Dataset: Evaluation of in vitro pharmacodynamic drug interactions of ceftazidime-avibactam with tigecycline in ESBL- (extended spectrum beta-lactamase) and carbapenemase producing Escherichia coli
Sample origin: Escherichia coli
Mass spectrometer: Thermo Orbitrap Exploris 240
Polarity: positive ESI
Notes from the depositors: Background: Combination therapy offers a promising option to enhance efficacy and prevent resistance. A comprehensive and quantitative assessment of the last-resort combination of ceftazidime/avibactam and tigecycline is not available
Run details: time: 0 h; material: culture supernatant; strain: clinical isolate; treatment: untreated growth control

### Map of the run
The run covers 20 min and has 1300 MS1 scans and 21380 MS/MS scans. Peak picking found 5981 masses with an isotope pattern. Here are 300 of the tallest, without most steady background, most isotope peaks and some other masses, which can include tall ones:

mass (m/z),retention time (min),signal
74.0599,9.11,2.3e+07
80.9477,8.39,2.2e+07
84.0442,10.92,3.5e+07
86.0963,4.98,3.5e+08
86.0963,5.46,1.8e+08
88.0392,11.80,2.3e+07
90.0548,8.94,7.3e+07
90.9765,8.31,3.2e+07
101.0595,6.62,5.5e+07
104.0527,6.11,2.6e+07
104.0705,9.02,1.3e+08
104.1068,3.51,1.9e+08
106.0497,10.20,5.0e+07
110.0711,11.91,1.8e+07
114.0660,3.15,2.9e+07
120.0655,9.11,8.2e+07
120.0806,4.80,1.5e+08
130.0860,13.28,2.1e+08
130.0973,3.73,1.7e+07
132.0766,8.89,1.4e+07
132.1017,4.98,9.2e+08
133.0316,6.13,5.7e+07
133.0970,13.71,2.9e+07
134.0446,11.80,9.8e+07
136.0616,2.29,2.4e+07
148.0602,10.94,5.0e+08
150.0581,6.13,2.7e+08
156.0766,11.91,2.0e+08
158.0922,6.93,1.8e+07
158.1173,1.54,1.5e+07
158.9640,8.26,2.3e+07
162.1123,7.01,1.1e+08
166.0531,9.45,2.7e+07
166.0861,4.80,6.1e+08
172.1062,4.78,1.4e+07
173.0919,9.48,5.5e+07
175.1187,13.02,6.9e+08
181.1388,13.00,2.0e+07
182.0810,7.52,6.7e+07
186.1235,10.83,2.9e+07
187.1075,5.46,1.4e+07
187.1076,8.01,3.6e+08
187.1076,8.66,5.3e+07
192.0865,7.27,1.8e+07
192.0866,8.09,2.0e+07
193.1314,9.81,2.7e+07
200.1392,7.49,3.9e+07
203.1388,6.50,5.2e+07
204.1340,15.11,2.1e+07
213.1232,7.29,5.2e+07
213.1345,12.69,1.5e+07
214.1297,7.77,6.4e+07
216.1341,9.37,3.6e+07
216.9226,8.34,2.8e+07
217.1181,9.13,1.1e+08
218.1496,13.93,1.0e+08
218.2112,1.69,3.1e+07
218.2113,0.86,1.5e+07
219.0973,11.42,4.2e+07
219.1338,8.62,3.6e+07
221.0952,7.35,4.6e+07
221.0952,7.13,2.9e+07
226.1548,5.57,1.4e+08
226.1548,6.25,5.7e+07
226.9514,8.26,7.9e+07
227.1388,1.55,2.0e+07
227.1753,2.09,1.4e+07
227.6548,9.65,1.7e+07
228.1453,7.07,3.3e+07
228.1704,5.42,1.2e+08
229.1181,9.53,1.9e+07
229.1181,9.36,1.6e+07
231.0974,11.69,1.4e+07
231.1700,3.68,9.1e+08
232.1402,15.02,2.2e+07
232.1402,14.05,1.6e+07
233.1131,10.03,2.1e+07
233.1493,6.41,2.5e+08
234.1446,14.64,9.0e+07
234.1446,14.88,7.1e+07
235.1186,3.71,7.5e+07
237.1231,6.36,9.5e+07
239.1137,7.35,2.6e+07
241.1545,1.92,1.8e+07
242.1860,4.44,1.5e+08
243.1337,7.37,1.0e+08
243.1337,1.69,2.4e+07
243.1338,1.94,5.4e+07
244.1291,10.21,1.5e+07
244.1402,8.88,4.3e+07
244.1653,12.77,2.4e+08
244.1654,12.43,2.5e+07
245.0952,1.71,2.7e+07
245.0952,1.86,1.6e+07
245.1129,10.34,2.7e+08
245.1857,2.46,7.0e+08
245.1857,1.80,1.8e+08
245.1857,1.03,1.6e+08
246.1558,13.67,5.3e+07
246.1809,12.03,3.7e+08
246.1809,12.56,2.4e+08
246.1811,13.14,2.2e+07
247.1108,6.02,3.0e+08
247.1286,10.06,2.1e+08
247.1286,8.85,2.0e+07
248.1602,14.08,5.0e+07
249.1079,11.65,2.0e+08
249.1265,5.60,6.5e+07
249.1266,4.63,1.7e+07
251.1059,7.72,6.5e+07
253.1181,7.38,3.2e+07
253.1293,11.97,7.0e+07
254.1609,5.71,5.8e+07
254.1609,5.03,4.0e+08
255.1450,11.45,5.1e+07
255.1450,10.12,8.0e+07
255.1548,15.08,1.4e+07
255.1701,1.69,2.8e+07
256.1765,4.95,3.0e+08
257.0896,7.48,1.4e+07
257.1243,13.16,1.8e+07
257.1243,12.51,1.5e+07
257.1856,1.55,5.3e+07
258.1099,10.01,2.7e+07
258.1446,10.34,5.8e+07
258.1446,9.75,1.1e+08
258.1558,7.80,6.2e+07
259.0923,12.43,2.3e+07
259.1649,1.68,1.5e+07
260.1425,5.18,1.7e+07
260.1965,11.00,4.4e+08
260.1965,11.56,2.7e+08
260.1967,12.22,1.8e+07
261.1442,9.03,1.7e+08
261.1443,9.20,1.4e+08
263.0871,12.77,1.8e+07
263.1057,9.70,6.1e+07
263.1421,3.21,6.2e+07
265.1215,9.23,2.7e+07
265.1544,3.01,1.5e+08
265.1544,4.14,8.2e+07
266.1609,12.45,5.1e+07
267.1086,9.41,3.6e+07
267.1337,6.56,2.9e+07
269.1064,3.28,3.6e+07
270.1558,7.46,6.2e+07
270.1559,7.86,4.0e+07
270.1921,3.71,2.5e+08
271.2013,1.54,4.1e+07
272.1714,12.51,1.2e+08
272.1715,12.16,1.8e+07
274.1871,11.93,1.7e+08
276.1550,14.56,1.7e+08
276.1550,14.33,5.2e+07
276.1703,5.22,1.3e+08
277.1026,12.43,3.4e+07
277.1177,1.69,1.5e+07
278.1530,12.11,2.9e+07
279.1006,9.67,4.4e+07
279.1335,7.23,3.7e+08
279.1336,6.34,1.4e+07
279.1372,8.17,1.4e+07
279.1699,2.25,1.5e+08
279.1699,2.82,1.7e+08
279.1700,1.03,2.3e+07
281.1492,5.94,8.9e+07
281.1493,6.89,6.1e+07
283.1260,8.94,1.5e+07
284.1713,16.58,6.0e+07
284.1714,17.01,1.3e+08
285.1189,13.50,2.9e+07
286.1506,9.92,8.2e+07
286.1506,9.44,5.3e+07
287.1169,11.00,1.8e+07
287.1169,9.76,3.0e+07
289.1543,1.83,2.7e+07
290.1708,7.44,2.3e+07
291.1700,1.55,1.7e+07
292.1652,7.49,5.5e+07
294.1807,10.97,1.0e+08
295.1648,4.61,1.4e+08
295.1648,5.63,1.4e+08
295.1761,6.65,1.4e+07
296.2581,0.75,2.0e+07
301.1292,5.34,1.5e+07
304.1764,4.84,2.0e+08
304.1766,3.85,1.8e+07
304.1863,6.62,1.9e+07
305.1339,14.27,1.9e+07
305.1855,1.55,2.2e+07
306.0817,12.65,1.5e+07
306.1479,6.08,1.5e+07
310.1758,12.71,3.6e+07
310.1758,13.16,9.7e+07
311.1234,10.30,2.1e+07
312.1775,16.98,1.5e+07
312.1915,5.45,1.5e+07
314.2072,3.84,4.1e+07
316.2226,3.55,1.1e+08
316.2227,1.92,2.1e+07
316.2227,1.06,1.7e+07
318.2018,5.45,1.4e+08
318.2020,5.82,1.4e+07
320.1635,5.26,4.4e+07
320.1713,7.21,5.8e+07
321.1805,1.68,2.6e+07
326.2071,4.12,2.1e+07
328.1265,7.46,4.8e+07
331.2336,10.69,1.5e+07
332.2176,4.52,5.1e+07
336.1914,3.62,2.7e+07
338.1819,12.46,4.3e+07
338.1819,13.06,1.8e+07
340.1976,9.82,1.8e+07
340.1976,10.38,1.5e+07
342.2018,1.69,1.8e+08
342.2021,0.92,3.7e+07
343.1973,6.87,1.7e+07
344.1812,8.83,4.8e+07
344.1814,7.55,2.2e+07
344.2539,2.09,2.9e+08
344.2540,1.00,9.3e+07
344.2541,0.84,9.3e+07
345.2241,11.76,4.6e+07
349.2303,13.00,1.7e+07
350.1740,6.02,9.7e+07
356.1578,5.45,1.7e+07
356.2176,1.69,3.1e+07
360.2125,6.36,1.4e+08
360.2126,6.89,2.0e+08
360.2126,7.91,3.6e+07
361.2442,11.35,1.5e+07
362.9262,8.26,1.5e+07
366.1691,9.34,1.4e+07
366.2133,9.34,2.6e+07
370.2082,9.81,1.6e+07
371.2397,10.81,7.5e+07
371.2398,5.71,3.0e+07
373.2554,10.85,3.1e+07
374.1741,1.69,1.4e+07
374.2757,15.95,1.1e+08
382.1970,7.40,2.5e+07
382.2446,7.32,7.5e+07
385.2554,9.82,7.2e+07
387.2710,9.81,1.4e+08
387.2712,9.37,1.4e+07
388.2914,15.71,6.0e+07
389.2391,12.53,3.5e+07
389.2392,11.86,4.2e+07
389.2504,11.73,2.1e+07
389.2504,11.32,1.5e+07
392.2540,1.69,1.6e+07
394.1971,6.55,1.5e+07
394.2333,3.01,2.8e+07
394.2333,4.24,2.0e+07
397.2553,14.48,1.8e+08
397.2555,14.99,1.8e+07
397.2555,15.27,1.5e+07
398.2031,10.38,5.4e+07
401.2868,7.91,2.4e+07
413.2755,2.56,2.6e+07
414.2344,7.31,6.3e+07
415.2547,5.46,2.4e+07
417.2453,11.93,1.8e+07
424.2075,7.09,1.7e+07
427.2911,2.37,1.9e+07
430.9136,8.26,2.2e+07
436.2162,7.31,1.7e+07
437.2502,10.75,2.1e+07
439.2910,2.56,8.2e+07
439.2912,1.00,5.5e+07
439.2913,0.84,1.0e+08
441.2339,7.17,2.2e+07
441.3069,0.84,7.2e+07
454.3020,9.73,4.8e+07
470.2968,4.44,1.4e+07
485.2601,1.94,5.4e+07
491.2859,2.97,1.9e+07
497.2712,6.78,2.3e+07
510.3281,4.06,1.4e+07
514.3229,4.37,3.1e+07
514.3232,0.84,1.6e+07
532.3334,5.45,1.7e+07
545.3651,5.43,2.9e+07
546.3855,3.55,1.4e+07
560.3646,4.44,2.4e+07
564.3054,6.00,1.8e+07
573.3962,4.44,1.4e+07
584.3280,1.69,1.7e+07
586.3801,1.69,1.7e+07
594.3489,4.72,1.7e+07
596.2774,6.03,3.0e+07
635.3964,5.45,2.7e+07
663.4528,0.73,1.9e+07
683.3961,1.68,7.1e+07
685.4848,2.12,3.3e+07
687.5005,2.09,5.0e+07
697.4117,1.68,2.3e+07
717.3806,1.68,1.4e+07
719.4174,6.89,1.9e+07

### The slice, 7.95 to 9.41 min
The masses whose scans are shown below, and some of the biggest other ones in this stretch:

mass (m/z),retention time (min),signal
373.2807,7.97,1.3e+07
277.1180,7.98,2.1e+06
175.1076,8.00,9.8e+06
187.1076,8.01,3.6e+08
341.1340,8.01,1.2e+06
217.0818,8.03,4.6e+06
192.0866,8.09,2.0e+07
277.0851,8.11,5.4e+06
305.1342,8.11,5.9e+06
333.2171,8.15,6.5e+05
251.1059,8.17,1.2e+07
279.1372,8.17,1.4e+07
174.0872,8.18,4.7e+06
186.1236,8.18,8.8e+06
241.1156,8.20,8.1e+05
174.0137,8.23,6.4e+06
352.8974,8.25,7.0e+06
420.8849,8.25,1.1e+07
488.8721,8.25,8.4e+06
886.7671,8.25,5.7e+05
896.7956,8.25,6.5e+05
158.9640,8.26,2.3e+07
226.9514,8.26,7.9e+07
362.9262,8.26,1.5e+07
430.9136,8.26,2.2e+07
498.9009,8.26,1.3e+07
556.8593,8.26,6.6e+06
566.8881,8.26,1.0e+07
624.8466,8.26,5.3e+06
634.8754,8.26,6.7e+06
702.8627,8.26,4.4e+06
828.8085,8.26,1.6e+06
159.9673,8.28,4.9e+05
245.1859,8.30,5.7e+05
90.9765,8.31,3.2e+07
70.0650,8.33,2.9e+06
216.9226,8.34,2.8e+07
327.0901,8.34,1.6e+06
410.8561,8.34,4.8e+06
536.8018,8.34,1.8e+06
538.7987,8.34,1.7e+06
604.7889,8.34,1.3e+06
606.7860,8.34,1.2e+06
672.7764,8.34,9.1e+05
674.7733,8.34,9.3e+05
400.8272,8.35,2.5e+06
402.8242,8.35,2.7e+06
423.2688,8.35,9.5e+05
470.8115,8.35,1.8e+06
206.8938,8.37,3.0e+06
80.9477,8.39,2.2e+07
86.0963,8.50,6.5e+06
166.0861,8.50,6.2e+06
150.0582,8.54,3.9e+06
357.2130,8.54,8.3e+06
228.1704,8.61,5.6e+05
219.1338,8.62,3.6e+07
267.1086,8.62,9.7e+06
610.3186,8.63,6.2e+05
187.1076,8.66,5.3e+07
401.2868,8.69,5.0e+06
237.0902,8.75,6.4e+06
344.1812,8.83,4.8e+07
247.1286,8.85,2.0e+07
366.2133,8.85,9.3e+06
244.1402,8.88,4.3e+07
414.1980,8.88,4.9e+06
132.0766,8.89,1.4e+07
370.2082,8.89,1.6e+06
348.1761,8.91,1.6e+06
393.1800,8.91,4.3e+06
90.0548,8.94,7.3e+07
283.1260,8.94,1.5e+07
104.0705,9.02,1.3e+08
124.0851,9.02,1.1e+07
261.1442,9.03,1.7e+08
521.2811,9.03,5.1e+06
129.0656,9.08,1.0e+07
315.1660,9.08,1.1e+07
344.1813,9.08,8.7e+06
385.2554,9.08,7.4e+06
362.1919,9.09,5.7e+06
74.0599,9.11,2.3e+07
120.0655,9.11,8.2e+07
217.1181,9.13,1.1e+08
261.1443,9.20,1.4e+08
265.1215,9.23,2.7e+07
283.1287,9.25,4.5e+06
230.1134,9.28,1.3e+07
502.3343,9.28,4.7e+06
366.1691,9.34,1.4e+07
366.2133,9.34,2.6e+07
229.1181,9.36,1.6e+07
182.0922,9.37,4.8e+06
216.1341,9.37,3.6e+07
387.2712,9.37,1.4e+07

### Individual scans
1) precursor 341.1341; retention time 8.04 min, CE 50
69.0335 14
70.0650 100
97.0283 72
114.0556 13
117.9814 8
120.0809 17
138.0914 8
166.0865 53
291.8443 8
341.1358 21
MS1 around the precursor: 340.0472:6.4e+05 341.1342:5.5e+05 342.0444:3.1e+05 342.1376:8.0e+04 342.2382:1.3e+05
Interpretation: Likely formula C15H20N2O7 ([M+H]+, ion C15H21N2O7+). Class: Carboxylic acids and derivatives.
Peak formulas, by exact mass:
- 341.1358 C15H21N2O7+ (precursor)
- 166.0865 C9H12NO2+
- 138.0914 C8H12NO+
- 120.0809 C8H10N+
- 114.0556 C5H8NO2+
- 97.0283 C5H5O2+
- 70.0650 C4H8N+
- 69.0335 C4H5O+

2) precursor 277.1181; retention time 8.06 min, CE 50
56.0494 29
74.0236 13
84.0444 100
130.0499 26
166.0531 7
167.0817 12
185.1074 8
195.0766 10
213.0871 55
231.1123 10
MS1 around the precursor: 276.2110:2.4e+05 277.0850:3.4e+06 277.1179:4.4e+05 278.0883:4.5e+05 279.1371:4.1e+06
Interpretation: The ion is C14H17N2O4+. Class: Carboxylic acids and derivatives. May be an in-source fragment.
Peak formulas, by exact mass:
- 231.1123 C13H15N2O2+ loss of CH2O2
- 213.0871 C9H13N2O4+ loss of C5H4
- 195.0766 C9H11N2O3+ loss of C5H6O
- 185.1074 C12H13N2+ loss of C2H4O4
- 167.0817 C8H11N2O2+
- 130.0499 C5H8NO3+
- 84.0444 C4H6NO+
- 74.0236 C2H4NO2+
- 56.0494 C3H6N+

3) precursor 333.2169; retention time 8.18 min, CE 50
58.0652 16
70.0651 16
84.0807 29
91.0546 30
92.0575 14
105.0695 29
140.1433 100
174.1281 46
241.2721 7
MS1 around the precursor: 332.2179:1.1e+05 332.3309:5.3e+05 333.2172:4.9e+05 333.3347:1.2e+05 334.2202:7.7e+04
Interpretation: Likely formula C19H28N2O3 ([M+H]+, ion C19H29N2O3+). Class: Carboxylic acids and derivatives.
Chance of each structure for C19H28N2O3 [M+H]+:
- CCCCCN1CCCC1C(=O)NC(Cc1ccccc1)C(=O)O 0.10
- not listed 0.90
Peak formulas, by exact mass:
- 174.1281 C12H16N+
- 140.1433 C9H18N+
- 105.0695 C8H9+
- 91.0546 C7H7+
- 84.0807 C5H10N+
- 70.0651 C4H8N+
- 58.0652 C3H8N+

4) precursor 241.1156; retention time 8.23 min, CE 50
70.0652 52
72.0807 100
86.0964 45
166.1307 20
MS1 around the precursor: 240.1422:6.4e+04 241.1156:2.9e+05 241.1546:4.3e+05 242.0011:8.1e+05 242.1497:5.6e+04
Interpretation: The ion is C9H18N2NaO4+. This ion alone may not settle the call.
Peak formulas, by exact mass:
- 86.0964 C5H12N+
- 72.0807 C4H10N+
- 70.0652 C4H8N+

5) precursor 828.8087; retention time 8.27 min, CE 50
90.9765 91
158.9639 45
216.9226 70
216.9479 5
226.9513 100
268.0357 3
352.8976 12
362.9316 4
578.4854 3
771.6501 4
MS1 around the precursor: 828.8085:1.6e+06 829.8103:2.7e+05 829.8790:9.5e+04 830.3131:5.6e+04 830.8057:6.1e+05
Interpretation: Likely salt cluster ion: C11H11O22ClNa13+.

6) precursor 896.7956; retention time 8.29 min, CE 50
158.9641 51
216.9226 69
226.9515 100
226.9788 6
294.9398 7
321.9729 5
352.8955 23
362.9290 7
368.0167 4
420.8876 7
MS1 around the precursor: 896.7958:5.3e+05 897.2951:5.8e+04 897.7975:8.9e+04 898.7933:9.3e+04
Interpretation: Likely salt cluster ion: C12H12O24ClNa14+.

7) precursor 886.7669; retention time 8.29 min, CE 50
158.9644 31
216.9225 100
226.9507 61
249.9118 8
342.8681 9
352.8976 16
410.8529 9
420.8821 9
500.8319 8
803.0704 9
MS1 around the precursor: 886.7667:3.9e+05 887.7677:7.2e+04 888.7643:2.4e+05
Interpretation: Likely salt cluster ion: C11H11O22Cl2Na14+.

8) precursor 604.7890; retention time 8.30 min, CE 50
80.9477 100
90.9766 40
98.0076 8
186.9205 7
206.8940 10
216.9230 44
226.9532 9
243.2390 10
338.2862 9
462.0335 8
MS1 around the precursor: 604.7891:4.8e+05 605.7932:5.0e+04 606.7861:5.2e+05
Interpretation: Reads as inorganic or metal-containing ion.

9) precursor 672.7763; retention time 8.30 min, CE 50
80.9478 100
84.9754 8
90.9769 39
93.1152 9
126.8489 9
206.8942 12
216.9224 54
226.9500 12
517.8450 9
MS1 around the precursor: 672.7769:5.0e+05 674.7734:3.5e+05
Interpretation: Reads as inorganic or metal-containing ion.

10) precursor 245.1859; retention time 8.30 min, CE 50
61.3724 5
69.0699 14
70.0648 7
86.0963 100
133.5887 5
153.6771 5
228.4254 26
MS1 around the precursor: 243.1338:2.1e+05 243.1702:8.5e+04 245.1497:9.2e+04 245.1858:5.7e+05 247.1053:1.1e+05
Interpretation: [M+H]+ of C12H24N2O3; a weak lead is H-Leu-Ile-OH, CCC(C)C(NC(=O)C(N)CC(C)C)C(=O)O or something close to it. Class: Carboxylic acids and derivatives.
Peak formulas, by exact mass:
- 86.0963 C5H12N+
- 70.0648 C4H8N+
- 69.0699 C5H9+

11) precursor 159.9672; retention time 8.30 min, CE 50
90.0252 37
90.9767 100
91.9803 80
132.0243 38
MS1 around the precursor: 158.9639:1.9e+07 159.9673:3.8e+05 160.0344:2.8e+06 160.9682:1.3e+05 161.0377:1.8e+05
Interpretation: Reads as inorganic or metal-containing ion. The spectrum may be mixed.

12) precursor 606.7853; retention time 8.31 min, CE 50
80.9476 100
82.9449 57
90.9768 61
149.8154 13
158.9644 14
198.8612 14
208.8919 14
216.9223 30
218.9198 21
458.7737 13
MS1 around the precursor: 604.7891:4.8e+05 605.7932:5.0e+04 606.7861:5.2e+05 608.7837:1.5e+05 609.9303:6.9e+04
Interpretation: Reads as inorganic or metal-containing ion.

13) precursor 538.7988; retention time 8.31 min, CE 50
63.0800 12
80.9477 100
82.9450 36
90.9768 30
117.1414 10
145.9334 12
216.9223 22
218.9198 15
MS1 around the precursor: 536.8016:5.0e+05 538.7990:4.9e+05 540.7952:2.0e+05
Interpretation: Reads as inorganic or metal-containing ion.

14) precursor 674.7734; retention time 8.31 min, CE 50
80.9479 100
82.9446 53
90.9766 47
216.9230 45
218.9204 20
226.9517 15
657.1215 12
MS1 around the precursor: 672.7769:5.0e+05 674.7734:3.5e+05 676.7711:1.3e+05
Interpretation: Reads as inorganic or metal-containing ion.

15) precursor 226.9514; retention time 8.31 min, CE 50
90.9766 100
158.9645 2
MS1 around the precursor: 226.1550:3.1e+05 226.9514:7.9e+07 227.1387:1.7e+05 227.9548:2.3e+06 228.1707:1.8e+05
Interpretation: Reads as salt cluster ion.

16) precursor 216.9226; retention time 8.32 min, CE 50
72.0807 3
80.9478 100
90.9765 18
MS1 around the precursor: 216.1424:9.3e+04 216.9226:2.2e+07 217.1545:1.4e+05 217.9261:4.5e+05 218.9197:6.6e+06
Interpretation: Likely salt cluster ion: C2O2ClF3Na3+.

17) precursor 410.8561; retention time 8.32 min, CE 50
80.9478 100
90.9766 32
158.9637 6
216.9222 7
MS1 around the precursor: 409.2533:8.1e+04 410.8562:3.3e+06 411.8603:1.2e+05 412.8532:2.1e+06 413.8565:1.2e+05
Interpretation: Reads as inorganic or metal-containing ion.

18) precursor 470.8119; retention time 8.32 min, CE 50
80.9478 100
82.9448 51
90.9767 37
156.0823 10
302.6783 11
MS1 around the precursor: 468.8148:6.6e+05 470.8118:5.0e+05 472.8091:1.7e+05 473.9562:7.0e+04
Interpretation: Reads as inorganic or metal-containing ion.

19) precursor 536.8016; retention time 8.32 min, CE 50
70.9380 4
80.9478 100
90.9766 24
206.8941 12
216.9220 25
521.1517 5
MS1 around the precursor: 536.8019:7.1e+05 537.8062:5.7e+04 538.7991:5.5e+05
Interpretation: Reads as inorganic or metal-containing ion.

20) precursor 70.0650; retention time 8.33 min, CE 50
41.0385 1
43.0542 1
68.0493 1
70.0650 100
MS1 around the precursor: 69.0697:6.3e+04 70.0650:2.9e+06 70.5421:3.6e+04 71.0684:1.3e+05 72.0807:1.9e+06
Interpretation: The ion is C4H8N+. May be an in-source fragment.
Peak formulas, by exact mass:
- 70.0650 C4H8N+ (precursor)
- 43.0542 C3H7+ loss of HCN
- 41.0385 C3H5+ loss of CH3N

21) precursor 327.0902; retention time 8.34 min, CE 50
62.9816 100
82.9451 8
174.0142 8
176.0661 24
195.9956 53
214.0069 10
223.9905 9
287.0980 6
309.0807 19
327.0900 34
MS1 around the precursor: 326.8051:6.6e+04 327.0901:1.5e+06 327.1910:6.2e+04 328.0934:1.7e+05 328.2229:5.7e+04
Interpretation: Best ion formula, uncertain: C12H21N2NaO3PS+. This ion alone may not settle the call.

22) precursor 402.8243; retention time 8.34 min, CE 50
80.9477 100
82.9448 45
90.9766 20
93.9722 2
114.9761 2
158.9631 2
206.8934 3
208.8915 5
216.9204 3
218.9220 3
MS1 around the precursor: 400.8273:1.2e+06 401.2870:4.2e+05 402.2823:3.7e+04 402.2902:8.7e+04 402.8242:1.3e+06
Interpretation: Reads as inorganic or metal-containing ion.

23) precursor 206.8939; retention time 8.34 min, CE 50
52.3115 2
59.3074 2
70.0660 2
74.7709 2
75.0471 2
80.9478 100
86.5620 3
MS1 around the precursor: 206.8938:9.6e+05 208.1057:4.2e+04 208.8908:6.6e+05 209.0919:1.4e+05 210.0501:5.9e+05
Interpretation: Likely salt cluster ion: CHO2Cl2Na4+. This scan alone may not settle the call.

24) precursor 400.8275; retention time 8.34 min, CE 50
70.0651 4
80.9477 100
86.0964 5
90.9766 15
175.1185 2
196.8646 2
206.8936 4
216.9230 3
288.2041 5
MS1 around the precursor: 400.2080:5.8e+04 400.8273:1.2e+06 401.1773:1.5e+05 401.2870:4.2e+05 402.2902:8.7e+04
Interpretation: Reads as inorganic or metal-containing ion.

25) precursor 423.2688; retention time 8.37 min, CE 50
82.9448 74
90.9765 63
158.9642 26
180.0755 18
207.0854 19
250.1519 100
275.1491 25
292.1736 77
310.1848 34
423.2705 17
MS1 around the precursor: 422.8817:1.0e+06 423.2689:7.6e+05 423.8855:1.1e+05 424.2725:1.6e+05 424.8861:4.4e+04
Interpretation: Likely formula C18H36N6O4 ([M+Na]+, ion C18H36N6NaO4+). Class: Polypeptides.
Peak formulas, by exact mass:
- 423.2705 C18H36N6NaO4+ (precursor)
- 310.1848 C12H25N5NaO3+
- 292.1736 C12H23N5NaO2+
- 275.1491 C14H22NNaO3+•
- 250.1519 C11H21N3NaO2+
- 207.0854 C7H12N4NaO2+

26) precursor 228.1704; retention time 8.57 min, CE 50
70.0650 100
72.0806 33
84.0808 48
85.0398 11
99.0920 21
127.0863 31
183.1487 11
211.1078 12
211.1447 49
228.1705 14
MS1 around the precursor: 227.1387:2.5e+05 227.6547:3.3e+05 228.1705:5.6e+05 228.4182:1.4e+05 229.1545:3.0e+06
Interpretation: The ion is C11H22N3O2+.
Chance of each structure for C11H21N3O2 [M+H]+:
- CC(C)CC1NC(=O)C(CCCN)NC1=O (in silico) 0.07
- 3-(4-aminobutyl)-6-propan-2-ylpiperazine-2,5-dione, CC(C)C1NC(=O)C(CCCCN)NC1=O (in silico) 0.04
- not listed 0.89
Peak formulas, by exact mass:
- 228.1705 C11H22N3O2+ (precursor)
- 211.1447 C11H19N2O2+ loss of NH3
- 183.1487 C10H19N2O+ loss of CH3NO
- 127.0863 C6H11N2O+
- 99.0920 C5H11N2+
- 85.0398 C3H5N2O+
- 84.0808 C5H10N+
- 72.0806 C4H10N+
- 70.0650 C4H8N+

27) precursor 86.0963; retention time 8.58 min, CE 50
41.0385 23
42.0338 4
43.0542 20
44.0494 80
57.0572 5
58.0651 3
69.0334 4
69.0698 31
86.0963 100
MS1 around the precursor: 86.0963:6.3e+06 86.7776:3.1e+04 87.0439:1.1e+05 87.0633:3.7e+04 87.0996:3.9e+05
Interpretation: The ion is C5H12N+. May be an in-source fragment.
Peak formulas, by exact mass:
- 86.0963 C5H12N+ (precursor)
- 69.0698 C5H9+ loss of NH3
- 44.0494 C2H6N+ loss of C3H6
- 43.0542 C3H7+ loss of C2H5N
- 42.0338 C2H4N+ loss of C3H8
- 41.0385 C3H5+ loss of C2H7N

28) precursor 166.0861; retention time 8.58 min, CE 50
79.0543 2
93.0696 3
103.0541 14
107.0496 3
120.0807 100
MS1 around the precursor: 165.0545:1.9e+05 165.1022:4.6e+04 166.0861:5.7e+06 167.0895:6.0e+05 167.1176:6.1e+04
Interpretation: [M+H]+ of Phenylalanine (C9H11NO2); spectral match. NC(Cc1ccccc1)C(=O)O. Class: Carboxylic acids and derivatives.
Peak formulas, by exact mass:
- 120.0807 C8H10N+ loss of CH2O2
- 107.0496 C7H7O+ loss of C2H5NO
- 103.0541 C8H7+ loss of CH5NO2
- 93.0696 C7H9+ loss of C2H3NO2
- 79.0543 C6H7+ loss of C3H5NO2

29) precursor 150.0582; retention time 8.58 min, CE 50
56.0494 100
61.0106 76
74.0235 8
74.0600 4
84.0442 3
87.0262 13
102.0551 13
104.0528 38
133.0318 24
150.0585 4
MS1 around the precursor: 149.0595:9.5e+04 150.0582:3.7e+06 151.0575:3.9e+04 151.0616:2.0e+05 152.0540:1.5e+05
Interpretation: Level 2: Methionine | C5H11NO2S | [M+H]+ | CSCCC(N)C(=O)O. Compound class: Organic acids and derivatives / Carboxylic acids and derivatives.
Peak formulas, by exact mass:
- 150.0585 C5H12NO2S+ (precursor)
- 133.0318 C5H9O2S+ loss of NH3
- 104.0528 C4H10NS+ loss of CH2O2
- 102.0551 C4H8NO2+ loss of CH4S
- 87.0262 C4H7S+ loss of CH5NO2
- 84.0442 C4H6NO+
- 74.0600 C3H8NO+ loss of C2H4OS
- 74.0235 C2H4NO2+ loss of C3H8S
- 61.0106 C2H5S+ loss of C3H7NO2
- 56.0494 C3H6N+ loss of C2H6O2S

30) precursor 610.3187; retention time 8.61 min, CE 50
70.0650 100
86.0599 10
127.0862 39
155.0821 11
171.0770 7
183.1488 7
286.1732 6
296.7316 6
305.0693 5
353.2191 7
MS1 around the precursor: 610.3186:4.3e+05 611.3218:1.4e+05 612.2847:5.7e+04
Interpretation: Likely formula C27H43N7O9 ([M+H]+, ion C27H44N7O9+).
Chance of each structure for C27H43N7O9 [M+H]+:
- CC(C)CC(NC(=O)C1CCCN1C(=O)CNC(=O)C1CC(O)CN1C(=O)C1CCCN1C(=O)CN)C(=O)NCC(=O)O (in silico) 0.18
- not listed 0.82
Peak formulas, by exact mass:
- 183.1488 C10H19N2O+
- 171.0770 C7H11N2O3+
- 155.0821 C7H11N2O2+
- 127.0862 C6H11N2O+
- 86.0599 C4H8NO+
- 70.0650 C4H8N+

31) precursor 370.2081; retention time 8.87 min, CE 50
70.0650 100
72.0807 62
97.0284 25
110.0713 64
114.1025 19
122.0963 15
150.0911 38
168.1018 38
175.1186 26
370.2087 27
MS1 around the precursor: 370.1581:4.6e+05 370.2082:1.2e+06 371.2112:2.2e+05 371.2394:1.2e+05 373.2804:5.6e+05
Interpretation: Best ion formula, uncertain: C16H28N5O5+.
Peak formulas, by exact mass:
- 370.2087 C16H28N5O5+ (precursor)
- 175.1186 C6H15N4O2+
- 168.1018 C9H14NO2+
- 150.0911 C9H12NO+
- 122.0963 C8H12N+
- 114.1025 C5H12N3+
- 110.0713 C5H8N3+
- 97.0284 C5H5O2+
- 72.0807 C4H10N+
- 70.0650 C4H8N+

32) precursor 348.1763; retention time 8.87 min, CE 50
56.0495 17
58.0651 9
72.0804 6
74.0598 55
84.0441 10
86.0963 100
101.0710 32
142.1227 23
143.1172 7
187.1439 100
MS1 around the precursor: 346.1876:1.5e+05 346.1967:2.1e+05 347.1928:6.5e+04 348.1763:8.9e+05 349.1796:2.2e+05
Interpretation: [M+H]+ of C14H25N3O7; a weak lead is Thr-Ile-Asp, CCC(C)C(NC(=O)C(N)C(C)O)C(=O)NC(CC(=O)O)C(=O)O or something close to it. Class: Polypeptides.
Peak formulas, by exact mass:
- 187.1439 C9H19N2O2+
- 143.1172 C7H15N2O+
- 142.1227 C8H16NO+
- 101.0710 C4H9N2O+
- 86.0963 C5H12N+
- 84.0441 C4H6NO+
- 74.0598 C3H8NO+
- 72.0804 C4H10N+
- 58.0651 C3H8N+
- 56.0495 C3H6N+

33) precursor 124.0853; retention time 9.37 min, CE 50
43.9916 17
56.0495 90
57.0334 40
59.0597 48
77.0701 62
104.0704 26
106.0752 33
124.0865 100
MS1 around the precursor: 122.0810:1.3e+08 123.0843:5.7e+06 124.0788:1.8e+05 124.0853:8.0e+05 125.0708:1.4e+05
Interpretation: Losses from the precursor: H2O to 106.0752. Small ions: 56.0495 C3H6N+. No formula scored well. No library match.

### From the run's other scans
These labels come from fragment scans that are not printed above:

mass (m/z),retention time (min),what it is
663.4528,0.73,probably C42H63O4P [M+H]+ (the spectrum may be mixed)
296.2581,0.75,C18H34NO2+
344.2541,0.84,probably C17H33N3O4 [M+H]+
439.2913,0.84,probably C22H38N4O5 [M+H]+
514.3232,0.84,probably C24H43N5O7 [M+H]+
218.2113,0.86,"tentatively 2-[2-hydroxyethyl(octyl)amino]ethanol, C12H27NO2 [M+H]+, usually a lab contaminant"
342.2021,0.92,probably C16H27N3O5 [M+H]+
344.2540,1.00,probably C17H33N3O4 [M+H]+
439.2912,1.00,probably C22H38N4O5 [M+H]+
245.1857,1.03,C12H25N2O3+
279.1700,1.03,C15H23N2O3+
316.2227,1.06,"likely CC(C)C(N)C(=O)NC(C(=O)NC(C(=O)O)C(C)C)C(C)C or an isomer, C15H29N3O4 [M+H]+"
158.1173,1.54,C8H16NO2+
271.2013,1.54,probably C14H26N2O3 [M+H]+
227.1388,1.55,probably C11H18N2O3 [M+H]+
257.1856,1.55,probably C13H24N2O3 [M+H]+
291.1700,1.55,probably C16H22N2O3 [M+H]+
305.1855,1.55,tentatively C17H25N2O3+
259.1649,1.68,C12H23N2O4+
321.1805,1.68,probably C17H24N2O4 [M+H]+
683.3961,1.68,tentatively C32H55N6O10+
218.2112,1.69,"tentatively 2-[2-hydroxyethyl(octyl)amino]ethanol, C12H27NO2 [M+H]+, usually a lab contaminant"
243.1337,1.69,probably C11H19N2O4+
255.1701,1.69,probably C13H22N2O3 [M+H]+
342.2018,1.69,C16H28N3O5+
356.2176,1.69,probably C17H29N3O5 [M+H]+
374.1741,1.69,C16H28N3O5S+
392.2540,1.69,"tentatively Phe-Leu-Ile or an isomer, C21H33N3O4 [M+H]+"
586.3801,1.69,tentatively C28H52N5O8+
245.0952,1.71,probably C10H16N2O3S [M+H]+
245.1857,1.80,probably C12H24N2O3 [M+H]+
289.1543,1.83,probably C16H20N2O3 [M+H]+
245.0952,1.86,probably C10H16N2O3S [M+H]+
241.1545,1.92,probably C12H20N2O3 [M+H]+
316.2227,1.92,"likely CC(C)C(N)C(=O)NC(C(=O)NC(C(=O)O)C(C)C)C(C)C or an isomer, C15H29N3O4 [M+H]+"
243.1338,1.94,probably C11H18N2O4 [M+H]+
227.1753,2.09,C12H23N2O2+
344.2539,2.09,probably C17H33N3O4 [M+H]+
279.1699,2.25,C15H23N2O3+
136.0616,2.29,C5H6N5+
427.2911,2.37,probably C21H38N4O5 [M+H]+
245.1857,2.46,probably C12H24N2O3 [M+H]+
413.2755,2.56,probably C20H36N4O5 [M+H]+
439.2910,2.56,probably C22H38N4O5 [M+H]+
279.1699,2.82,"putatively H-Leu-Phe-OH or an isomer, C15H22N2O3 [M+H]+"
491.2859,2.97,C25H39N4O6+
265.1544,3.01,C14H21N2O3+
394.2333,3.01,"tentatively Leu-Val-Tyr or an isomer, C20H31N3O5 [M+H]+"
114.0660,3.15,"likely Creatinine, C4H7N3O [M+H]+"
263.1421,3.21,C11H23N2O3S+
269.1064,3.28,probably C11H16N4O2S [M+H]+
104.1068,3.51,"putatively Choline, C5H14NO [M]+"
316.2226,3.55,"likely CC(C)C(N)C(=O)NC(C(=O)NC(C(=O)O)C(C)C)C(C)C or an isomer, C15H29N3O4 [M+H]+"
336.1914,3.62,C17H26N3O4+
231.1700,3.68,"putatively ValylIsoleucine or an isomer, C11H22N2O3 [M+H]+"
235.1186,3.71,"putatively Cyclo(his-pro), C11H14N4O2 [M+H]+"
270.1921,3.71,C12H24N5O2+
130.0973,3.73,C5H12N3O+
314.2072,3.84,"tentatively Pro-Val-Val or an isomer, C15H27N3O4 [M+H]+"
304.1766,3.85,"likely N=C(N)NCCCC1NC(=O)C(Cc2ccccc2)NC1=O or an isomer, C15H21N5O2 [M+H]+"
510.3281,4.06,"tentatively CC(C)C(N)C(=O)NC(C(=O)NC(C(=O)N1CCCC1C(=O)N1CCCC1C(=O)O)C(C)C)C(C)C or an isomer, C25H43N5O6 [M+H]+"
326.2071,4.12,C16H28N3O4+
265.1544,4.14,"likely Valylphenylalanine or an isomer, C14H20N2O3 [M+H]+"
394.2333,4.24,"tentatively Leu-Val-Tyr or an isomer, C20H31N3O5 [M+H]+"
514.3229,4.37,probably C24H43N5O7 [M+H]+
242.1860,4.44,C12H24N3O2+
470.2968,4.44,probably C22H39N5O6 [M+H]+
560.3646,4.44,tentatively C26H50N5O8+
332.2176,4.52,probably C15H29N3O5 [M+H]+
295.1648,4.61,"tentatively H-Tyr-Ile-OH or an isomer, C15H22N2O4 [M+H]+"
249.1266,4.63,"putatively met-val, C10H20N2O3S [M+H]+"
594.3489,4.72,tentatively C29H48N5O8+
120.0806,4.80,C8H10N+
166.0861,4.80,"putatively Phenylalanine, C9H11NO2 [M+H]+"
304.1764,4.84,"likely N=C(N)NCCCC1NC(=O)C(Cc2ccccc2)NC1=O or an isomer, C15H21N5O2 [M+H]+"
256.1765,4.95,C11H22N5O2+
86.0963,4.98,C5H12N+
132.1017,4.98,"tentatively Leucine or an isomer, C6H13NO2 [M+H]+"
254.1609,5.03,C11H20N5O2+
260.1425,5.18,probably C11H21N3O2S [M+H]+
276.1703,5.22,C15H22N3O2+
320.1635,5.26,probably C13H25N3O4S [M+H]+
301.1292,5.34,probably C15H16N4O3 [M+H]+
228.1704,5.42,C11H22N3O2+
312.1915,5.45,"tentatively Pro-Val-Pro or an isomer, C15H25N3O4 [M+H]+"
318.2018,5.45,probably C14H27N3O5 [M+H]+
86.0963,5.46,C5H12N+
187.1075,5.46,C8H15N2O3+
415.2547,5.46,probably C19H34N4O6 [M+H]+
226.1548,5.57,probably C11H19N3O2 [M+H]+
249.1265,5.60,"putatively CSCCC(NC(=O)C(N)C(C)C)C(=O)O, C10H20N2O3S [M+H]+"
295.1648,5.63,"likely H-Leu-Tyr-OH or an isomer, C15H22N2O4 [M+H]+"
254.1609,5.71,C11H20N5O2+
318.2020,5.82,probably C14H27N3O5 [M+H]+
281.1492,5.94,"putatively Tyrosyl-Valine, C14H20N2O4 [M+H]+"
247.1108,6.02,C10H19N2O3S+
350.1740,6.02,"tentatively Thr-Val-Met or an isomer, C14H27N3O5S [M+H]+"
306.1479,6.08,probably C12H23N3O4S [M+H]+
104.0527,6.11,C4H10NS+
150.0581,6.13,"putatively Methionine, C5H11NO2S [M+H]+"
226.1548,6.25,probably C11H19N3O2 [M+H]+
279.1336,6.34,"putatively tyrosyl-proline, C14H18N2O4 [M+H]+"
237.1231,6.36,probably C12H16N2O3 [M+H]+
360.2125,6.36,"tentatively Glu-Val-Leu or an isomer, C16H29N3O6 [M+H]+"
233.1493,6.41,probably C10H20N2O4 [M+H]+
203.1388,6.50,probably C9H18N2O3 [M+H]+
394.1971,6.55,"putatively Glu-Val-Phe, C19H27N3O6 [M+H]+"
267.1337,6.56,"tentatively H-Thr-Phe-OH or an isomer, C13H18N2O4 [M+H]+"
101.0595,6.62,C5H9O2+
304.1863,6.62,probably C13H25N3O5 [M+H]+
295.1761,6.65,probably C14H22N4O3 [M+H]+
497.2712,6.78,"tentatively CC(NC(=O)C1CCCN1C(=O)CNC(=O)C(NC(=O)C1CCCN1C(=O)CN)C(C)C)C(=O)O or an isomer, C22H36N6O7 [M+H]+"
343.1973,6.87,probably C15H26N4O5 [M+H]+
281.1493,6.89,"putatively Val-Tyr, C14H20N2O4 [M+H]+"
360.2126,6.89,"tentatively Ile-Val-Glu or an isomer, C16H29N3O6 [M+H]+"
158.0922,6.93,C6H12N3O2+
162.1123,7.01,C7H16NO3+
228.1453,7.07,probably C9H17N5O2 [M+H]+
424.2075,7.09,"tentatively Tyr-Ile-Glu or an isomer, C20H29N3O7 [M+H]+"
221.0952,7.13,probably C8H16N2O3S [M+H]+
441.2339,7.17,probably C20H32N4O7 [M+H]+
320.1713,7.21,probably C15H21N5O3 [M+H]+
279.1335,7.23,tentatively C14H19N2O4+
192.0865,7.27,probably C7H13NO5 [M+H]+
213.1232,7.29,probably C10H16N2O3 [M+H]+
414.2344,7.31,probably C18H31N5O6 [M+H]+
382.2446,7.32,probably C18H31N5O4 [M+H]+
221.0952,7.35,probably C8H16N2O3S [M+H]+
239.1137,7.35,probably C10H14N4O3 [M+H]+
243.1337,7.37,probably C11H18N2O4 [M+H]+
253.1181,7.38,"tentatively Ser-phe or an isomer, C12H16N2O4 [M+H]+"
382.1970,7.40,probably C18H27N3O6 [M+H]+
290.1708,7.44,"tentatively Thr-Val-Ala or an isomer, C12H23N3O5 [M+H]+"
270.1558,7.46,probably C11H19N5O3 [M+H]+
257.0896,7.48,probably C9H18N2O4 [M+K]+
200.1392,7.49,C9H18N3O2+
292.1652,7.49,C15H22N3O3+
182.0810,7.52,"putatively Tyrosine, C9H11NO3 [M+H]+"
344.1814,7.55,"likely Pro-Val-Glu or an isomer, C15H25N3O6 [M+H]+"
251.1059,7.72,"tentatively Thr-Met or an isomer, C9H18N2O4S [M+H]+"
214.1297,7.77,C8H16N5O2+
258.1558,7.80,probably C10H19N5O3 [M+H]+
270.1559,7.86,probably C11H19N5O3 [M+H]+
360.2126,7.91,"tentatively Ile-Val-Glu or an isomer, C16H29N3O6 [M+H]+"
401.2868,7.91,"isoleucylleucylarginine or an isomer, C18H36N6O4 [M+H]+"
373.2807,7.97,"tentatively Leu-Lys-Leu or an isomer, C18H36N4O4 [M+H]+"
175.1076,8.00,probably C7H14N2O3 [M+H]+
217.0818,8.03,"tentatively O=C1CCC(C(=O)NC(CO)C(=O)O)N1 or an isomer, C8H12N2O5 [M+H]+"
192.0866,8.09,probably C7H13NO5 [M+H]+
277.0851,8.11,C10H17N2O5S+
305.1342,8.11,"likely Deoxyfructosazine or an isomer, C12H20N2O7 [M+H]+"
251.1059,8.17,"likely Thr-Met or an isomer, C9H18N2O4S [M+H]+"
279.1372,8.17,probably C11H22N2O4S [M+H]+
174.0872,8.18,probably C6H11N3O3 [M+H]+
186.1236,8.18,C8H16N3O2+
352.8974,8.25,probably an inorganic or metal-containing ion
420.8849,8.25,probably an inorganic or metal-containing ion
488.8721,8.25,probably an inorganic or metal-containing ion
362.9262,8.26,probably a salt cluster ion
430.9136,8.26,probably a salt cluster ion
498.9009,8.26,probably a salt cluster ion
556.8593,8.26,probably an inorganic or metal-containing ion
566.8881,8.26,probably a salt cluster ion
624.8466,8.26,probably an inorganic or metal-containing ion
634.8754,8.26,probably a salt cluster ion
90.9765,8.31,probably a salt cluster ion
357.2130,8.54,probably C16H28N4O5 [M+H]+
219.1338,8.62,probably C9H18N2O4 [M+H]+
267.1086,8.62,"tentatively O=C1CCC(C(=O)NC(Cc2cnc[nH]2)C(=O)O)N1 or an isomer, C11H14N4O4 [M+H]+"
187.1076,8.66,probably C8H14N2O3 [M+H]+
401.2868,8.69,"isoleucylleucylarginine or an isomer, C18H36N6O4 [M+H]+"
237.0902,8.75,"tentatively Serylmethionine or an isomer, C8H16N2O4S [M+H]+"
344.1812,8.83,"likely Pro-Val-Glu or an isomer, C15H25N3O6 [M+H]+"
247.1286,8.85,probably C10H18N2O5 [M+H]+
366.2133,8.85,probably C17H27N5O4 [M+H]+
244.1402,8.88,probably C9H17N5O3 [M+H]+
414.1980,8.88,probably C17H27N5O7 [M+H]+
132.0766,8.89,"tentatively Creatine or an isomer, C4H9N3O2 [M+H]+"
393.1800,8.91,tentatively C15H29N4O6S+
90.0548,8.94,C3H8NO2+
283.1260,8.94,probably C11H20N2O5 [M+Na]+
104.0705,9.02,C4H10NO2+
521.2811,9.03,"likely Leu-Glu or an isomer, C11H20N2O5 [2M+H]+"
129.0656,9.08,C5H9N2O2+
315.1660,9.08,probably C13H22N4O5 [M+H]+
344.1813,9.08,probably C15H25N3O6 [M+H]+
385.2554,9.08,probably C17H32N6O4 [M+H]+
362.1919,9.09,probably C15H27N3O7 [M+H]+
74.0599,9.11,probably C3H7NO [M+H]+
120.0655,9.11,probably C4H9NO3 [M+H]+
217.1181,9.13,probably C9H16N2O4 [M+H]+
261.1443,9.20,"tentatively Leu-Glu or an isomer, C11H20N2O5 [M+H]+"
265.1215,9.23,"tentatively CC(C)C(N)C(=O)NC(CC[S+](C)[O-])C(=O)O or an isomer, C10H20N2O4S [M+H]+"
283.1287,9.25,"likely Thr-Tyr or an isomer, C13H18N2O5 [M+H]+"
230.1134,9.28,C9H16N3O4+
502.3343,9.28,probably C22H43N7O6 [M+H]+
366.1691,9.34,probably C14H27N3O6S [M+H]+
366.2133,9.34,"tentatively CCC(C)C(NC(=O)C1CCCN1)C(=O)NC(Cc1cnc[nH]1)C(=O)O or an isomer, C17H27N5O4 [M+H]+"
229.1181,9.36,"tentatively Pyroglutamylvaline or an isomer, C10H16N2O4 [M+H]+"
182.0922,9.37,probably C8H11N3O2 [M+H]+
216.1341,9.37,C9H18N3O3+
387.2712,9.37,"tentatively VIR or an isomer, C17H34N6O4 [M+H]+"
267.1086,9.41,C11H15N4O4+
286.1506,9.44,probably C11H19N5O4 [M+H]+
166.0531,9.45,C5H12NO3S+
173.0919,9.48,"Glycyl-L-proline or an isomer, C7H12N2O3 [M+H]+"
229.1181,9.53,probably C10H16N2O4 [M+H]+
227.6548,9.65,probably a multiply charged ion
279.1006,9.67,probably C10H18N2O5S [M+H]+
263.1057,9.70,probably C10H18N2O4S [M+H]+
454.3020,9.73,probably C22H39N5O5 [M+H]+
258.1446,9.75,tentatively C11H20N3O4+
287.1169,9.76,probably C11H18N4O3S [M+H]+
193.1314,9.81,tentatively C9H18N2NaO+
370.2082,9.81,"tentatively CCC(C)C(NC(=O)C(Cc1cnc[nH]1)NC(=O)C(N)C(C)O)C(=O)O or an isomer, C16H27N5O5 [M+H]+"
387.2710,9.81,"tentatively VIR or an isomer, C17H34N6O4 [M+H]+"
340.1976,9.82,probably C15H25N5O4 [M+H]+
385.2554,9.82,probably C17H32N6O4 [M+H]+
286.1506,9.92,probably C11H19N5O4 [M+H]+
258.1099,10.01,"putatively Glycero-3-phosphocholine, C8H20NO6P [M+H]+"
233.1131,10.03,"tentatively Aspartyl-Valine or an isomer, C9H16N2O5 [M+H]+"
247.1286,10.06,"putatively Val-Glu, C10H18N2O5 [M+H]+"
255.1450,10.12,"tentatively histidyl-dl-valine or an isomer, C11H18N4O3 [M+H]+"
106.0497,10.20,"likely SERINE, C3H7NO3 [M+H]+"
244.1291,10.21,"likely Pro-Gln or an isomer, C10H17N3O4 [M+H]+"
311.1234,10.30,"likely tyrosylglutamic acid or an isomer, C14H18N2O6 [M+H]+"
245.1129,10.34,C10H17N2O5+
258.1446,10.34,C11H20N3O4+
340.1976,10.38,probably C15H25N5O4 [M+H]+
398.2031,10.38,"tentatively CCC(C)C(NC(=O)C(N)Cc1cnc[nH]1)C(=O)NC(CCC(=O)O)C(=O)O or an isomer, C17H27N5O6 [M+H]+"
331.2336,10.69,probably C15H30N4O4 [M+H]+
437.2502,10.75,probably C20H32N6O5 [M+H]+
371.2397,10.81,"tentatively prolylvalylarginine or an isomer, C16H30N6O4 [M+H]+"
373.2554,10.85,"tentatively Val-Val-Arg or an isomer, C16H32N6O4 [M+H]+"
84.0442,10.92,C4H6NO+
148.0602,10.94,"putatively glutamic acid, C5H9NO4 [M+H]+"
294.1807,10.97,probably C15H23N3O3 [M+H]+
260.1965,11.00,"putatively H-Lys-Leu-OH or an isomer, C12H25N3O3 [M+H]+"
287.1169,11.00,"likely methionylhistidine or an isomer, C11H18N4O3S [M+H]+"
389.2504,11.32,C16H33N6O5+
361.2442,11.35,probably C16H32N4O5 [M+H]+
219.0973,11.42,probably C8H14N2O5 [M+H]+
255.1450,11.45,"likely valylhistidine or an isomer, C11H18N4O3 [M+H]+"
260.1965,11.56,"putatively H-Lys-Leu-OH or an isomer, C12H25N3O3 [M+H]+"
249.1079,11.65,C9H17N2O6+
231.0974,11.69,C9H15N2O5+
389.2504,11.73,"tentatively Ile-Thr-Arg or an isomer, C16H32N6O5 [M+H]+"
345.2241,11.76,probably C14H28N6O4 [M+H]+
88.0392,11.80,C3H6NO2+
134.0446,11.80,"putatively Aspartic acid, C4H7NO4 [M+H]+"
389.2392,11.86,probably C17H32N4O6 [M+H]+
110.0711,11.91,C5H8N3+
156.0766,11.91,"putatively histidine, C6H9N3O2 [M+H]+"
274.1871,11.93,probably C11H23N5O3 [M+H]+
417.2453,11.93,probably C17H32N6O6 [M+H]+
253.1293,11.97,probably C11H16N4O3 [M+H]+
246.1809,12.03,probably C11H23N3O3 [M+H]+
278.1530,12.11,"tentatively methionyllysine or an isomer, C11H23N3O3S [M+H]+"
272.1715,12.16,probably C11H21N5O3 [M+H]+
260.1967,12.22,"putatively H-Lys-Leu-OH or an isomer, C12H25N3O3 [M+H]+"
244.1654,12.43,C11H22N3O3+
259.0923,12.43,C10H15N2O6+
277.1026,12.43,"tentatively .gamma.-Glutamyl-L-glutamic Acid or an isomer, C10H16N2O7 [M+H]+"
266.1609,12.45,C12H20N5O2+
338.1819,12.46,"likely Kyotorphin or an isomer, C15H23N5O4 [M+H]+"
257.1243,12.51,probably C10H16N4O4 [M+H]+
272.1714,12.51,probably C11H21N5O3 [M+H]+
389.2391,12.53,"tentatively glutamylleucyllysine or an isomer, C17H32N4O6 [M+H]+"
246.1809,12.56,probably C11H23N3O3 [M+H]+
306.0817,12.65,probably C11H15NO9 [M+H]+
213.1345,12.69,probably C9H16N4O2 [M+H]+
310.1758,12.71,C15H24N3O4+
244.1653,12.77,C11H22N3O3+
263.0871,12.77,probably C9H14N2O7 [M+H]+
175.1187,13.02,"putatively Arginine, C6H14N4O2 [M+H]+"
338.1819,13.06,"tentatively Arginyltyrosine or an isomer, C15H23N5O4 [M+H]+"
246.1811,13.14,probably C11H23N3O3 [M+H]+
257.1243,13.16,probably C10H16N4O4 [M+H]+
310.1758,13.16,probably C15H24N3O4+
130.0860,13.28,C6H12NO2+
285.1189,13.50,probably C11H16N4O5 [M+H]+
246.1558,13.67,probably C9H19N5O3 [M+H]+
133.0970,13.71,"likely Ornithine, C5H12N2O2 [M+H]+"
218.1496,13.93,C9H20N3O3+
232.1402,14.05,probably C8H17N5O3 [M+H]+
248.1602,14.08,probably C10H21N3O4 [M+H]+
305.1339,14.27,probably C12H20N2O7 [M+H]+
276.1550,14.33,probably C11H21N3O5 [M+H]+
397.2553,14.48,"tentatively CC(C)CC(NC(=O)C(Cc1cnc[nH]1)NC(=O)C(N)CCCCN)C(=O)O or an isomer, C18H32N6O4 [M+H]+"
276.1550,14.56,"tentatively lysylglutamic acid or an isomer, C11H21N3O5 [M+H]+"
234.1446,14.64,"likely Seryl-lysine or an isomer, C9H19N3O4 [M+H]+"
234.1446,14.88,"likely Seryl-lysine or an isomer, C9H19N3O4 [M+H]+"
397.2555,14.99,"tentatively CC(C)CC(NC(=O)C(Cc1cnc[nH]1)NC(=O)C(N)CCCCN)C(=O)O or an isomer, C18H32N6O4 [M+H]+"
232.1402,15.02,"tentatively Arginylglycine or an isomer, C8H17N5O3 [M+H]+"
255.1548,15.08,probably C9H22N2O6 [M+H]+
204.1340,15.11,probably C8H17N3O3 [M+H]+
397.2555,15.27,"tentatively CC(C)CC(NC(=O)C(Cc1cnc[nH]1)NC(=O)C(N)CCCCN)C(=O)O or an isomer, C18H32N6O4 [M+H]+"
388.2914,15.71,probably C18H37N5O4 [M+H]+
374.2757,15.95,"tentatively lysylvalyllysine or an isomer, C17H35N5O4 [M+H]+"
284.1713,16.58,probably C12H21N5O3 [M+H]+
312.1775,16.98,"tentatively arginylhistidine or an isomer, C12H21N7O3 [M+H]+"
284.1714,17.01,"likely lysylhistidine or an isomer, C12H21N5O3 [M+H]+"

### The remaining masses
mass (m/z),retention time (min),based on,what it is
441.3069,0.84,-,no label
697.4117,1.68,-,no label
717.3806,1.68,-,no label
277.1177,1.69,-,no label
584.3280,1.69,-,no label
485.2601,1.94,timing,probably [2M+H]+ of the molecule that gives 243.1338 (C11H18N2O4)
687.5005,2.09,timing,probably [2M+H]+ of the molecule that gives 344.2539 (C17H33N3O4)
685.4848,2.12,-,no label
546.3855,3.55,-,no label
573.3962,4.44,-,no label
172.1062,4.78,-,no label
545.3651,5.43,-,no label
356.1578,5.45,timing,probably [M+K]+ of the molecule that gives 318.2018 (C14H27N3O5)
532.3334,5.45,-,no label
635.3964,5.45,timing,probably [2M+H]+ of the molecule that gives 318.2018 (C14H27N3O5)
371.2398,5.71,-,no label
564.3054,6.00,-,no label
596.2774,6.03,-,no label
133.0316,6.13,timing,probably [M+H-NH3]+ of the molecule that gives 150.0581 (putatively Methionine)
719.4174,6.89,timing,probably [2M+H]+ of the molecule that gives 360.2126 (tentatively Ile-Val-Glu or an isomer)
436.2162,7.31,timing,probably [M+Na]+ of the molecule that gives 414.2344 (C18H31N5O6)
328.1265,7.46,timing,probably [M+K]+ of the molecule that gives 290.1708 (tentatively Thr-Val-Ala or an isomer)
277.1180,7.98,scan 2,C14H17N2O4+
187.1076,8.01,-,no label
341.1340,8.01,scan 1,probably C15H20N2O7 [M+H]+
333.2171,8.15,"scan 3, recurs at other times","probably C19H28N2O3 [M+H]+ (perhaps background, or a peak's tail)"
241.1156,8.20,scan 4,probably C9H18N2NaO4+
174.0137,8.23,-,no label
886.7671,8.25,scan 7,probably a salt cluster ion
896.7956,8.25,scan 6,probably a salt cluster ion
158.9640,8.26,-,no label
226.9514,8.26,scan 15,probably a salt cluster ion
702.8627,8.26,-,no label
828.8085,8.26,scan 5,probably a salt cluster ion
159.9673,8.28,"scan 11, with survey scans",probably an isotope peak of 158.9640
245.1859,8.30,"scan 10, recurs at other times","tentatively H-Leu-Ile-OH or an isomer, C12H24N2O3 [M+H]+ (perhaps background, or a peak's tail)"
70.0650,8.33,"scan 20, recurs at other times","C4H8N+ (perhaps background, or a peak's tail)"
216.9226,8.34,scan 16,probably a salt cluster ion
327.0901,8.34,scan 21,tentatively C12H21N2NaO3PS+
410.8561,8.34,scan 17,probably an inorganic or metal-containing ion
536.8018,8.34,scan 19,probably an inorganic or metal-containing ion
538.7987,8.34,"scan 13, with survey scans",probably an isotope peak of 536.8018
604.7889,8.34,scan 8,probably an inorganic or metal-containing ion
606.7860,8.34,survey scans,probably an isotope peak of 604.7889
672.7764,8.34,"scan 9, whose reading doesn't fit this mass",no label
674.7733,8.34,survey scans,probably an isotope peak of 672.7764
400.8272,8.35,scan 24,probably an inorganic or metal-containing ion
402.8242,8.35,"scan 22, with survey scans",probably an isotope peak of 400.8272
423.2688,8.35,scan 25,probably C18H36N6O4 [M+Na]+
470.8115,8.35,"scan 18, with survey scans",probably an isotope peak of 468.8145
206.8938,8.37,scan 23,probably a salt cluster ion
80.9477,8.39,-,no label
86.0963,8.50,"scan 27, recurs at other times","C5H12N+ (perhaps background, or a peak's tail)"
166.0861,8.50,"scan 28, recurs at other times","putatively Phenylalanine, C9H11NO2 [M+H]+ (perhaps background, or a peak's tail)"
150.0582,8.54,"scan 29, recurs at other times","putatively Methionine, C5H11NO2S [M+H]+ (perhaps background, or a peak's tail)"
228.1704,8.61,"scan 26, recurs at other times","C11H22N3O2+ (perhaps background, or a peak's tail)"
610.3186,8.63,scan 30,probably C27H43N7O9 [M+H]+
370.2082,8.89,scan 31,tentatively C16H28N5O5+
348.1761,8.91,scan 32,"tentatively Thr-Ile-Asp or an isomer, C14H25N3O7 [M+H]+"
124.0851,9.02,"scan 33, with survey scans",probably an isotope peak of 122.0809
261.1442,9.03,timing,probably [M+H]+ of the molecule that gives 521.2811 (likely Leu-Glu or an isomer)
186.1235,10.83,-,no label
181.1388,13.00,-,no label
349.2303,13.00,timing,probably [2M+H]+ of the molecule that gives 175.1187 (putatively Arginine)

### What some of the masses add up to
- At 1.94 min, 2 masses probably come from one molecule, C11H18N2O4: 243.1338 [M+H]+ and 485.2601 [2M+H]+.
- At 2.09 min, 2 masses probably come from one molecule, C17H33N3O4: 344.2539 [M+H]+ and 687.5005 [2M+H]+.
- At 5.45 min, 3 masses probably come from one molecule, C14H27N3O5: 318.2018 [M+H]+, 356.1578 [M+K]+ and 635.3964 [2M+H]+.
- At 6.13 min, 2 masses probably come from one molecule, putatively Methionine (C5H11NO2S): 150.0581 [M+H]+ and 133.0316 [M+H-NH3]+.
- At 6.89 min, 2 masses probably come from one molecule, tentatively Ile-Val-Glu or an isomer (C16H29N3O6): 360.2126 [M+H]+ and 719.4174 [2M+H]+.
- At 7.31 min, 2 masses probably come from one molecule, C18H31N5O6: 414.2344 [M+H]+ and 436.2162 [M+Na]+.
- At 7.44 min, 2 masses probably come from one molecule, tentatively Thr-Val-Ala or an isomer (C12H23N3O5): 290.1708 [M+H]+ and 328.1265 [M+K]+.
- At 9.03 min, 2 masses probably come from one molecule, likely Leu-Glu or an isomer (C11H20N2O5): 521.2811 [2M+H]+ and 261.1442 [M+H]+.
- At 13.02 min, 2 masses probably come from one molecule, putatively Arginine (C6H14N4O2): 175.1187 [M+H]+ and 349.2303 [2M+H]+.